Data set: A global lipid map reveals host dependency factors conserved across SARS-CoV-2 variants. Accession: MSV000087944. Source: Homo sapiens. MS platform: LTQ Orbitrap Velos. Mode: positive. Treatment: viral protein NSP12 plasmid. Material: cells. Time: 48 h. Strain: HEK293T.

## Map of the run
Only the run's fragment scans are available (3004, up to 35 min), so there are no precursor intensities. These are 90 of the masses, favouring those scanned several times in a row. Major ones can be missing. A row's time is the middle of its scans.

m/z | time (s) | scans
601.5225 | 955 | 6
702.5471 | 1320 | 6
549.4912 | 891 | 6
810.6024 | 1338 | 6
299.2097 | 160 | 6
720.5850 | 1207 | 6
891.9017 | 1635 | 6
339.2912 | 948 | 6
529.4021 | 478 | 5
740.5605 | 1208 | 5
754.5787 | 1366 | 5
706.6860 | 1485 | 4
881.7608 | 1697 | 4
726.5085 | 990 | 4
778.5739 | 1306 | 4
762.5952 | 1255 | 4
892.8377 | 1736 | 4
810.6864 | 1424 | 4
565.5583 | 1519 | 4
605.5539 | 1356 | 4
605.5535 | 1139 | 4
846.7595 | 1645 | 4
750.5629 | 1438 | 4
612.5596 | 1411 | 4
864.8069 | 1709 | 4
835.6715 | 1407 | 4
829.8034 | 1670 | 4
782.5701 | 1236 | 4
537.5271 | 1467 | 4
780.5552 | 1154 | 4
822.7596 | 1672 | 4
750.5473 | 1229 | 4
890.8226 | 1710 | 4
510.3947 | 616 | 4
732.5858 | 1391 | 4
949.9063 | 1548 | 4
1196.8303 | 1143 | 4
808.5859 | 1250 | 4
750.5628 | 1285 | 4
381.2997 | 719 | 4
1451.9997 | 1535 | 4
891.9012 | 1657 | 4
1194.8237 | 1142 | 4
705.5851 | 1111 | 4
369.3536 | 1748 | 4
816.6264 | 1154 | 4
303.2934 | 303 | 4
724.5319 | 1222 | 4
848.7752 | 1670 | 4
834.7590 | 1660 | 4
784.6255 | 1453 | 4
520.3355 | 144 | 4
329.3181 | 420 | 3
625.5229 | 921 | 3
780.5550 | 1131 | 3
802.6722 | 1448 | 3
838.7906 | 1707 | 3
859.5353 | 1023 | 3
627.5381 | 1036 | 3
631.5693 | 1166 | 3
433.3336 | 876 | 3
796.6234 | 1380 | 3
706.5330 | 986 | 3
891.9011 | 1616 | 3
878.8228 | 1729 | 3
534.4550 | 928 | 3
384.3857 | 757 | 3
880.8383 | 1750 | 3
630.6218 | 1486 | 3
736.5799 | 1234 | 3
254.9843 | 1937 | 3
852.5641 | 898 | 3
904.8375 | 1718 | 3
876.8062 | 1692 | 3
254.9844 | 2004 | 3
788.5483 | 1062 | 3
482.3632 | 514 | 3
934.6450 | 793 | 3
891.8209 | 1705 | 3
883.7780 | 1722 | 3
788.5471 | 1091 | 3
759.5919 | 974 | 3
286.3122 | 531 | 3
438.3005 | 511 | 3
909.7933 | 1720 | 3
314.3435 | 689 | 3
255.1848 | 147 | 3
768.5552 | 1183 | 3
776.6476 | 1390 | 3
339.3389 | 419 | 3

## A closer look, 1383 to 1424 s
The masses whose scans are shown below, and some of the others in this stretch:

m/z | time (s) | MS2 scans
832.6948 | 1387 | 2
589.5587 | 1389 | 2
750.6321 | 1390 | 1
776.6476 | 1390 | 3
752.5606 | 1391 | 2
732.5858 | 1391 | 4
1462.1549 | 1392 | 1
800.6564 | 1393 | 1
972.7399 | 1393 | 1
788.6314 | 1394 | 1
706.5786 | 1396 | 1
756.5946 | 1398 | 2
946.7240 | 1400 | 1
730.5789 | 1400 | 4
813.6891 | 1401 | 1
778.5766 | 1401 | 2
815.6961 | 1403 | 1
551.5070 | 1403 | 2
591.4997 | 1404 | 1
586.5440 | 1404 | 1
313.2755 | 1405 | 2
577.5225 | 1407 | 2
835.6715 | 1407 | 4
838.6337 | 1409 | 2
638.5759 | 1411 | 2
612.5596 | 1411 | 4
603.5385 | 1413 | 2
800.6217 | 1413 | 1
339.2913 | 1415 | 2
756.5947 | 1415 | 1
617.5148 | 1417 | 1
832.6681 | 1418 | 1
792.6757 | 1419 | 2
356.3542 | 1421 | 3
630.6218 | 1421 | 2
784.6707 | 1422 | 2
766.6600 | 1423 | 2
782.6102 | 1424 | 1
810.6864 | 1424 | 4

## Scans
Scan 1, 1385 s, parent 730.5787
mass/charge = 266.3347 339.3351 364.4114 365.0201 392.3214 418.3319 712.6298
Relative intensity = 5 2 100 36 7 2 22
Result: Tentative composition C41H81NO7P+. A better scan would help confirm this. Much of the strong signal is not assigned to this ion.

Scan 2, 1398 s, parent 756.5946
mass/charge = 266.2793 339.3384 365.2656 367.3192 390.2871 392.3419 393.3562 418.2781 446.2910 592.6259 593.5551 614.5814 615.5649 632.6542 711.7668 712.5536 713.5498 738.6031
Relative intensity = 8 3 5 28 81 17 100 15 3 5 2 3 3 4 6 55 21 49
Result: Tentative composition C43H83NO7P+.

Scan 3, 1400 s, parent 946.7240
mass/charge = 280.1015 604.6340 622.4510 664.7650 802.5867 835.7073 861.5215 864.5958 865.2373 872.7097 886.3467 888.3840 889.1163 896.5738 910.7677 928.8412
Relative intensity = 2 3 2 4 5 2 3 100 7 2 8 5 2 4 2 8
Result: Tentative composition C52H100NO13+. A better scan would help confirm this. Much of the strong signal is not assigned to this ion.

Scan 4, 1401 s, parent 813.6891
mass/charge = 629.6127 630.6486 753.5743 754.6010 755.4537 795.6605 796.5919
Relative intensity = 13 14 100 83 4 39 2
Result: Tentative composition C47H94N2O6P+. A better scan would help confirm this. Much of the strong signal is not assigned to this ion.

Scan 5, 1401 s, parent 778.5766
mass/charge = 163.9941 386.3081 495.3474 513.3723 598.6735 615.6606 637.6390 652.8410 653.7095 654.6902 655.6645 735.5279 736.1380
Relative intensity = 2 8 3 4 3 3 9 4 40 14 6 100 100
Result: Tentative composition C43H82NNaO7P+. A better scan would help confirm this. Much of the strong signal is not assigned to this ion.

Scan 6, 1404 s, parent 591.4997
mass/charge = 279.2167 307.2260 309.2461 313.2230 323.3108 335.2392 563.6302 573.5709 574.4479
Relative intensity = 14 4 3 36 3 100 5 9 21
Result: Ion formula C35H68NaO5+; adduct and structure open. This ion alone may not settle the call.

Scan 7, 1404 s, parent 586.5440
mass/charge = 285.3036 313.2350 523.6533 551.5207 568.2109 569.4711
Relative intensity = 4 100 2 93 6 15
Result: Ion formula C35H72NO5+; adduct and structure open. A better scan would help confirm this. Much of the strong signal is not assigned to this ion.

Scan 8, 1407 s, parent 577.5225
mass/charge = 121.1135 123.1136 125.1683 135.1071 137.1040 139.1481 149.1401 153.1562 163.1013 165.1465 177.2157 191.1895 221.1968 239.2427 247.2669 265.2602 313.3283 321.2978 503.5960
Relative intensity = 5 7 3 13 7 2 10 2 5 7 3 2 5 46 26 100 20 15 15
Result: Tentative composition C37H69O4+. A better scan would help confirm this. Much of the strong signal is not assigned to this ion.

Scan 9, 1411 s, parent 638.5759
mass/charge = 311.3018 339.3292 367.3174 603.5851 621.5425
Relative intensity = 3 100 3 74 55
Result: Ion formula C39H76NO5+; adduct and structure open. A better scan would help confirm this. Much of the strong signal is not assigned to this ion.

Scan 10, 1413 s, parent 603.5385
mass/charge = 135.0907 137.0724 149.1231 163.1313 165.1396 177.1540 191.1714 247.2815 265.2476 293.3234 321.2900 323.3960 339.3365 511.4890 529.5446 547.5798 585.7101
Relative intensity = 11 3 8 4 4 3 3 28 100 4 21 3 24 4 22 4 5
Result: Ion formula C39H71O4+; adduct and structure open. A better scan would help confirm this. Much of the strong signal is not assigned to this ion.

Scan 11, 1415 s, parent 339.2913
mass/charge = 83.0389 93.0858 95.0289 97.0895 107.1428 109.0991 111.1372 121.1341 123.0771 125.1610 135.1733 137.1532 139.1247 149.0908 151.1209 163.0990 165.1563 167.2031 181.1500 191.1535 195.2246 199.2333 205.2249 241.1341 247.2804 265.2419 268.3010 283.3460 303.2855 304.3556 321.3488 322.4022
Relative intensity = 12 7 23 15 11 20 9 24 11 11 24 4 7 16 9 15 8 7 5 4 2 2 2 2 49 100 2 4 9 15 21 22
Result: Ion formula C21H39O3+; adduct and structure open. A better scan would help confirm this. Much of the strong signal is not assigned to this ion.

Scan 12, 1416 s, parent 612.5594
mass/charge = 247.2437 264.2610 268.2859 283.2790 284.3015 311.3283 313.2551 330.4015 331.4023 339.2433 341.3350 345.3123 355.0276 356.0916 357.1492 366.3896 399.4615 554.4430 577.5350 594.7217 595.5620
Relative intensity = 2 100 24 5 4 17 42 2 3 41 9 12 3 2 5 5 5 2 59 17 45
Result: Tentative composition C37H74NO5+. Much of the strong signal is not assigned to this ion.

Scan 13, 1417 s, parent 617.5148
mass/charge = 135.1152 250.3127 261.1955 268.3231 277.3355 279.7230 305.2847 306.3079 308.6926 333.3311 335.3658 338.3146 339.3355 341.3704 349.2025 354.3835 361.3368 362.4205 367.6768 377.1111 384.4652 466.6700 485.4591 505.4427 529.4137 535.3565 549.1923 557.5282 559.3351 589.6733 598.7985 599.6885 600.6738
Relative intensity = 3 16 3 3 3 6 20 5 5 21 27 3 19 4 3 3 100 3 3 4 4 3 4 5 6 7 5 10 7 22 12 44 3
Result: Tentative composition C37H70NaO5+. This ion alone may not settle the call.

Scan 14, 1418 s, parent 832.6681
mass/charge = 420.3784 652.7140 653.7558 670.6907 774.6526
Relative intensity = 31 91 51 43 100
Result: Tentative composition C48H91NNaO8+. This ion alone may not settle the call.

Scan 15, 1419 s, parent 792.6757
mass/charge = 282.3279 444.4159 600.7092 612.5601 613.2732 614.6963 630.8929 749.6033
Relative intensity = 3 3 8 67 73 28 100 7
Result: Ion formula C48H90NO7+; adduct and structure open. A better scan would help confirm this. Much of the strong signal is not assigned to this ion.

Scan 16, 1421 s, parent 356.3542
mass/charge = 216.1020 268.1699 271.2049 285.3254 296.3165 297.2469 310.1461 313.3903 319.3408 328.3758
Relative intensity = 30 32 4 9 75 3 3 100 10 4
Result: Tentative composition C22H46NO2+. Much of the strong signal is not assigned to this ion.

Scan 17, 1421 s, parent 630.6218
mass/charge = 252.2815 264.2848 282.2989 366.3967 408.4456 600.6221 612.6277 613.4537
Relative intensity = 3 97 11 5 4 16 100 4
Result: Ion formula C42H80NO2+; adduct and structure open. A better scan would help confirm this. Much of the strong signal is not assigned to this ion.

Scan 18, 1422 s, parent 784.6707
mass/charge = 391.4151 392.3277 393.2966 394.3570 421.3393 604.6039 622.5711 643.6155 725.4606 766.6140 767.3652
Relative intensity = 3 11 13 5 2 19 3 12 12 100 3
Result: Tentative composition C46H90NO8+. Much of the strong signal is not assigned to this ion.

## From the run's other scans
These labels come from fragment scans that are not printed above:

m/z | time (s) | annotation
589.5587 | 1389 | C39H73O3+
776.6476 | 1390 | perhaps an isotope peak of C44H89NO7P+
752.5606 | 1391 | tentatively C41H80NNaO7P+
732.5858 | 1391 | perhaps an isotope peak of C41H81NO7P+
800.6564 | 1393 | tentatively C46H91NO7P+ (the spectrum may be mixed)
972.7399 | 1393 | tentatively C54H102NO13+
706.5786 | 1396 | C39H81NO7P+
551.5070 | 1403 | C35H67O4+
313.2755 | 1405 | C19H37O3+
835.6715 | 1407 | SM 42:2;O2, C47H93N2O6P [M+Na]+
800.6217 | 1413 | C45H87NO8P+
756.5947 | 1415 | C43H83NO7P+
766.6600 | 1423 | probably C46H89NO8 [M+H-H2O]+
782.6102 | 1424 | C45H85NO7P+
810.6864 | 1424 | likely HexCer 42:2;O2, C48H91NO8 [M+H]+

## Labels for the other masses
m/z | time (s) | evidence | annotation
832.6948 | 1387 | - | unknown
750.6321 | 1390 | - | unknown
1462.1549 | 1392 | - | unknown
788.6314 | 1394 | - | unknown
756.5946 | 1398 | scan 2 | tentatively C43H83NO7P+
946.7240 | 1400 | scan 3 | tentatively C52H100NO13+ (the spectrum may be mixed)
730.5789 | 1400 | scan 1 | tentatively C41H81NO7P+ (the spectrum may be mixed)
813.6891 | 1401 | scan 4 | tentatively C47H94N2O6P+ (the spectrum may be mixed)
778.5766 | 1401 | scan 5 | tentatively C43H82NNaO7P+ (the spectrum may be mixed)
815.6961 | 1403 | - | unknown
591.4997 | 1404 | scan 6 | probably C35H68NaO5+
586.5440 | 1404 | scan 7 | probably C35H72NO5+ (the spectrum may be mixed)
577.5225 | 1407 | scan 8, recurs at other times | tentatively C37H69O4+ (the spectrum may be mixed) (perhaps background, or a peak's tail)
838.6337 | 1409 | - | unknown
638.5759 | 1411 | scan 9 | probably C39H76NO5+ (the spectrum may be mixed)
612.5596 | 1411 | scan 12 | tentatively C37H74NO5+ (the spectrum may be mixed)
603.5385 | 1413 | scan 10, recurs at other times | probably C39H71O4+ (the spectrum may be mixed) (perhaps background, or a peak's tail)
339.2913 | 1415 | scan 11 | probably C21H39O3+ (the spectrum may be mixed)
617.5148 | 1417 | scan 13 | tentatively C37H70NaO5+
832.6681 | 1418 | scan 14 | tentatively C48H91NNaO8+
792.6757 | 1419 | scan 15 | probably C48H90NO7+ (the spectrum may be mixed)
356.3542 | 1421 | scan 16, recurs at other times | tentatively C22H46NO2+ (the spectrum may be mixed) (perhaps background, or a peak's tail)
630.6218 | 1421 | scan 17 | probably C42H80NO2+ (the spectrum may be mixed)
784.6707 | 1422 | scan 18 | tentatively C46H90NO8+ (the spectrum may be mixed)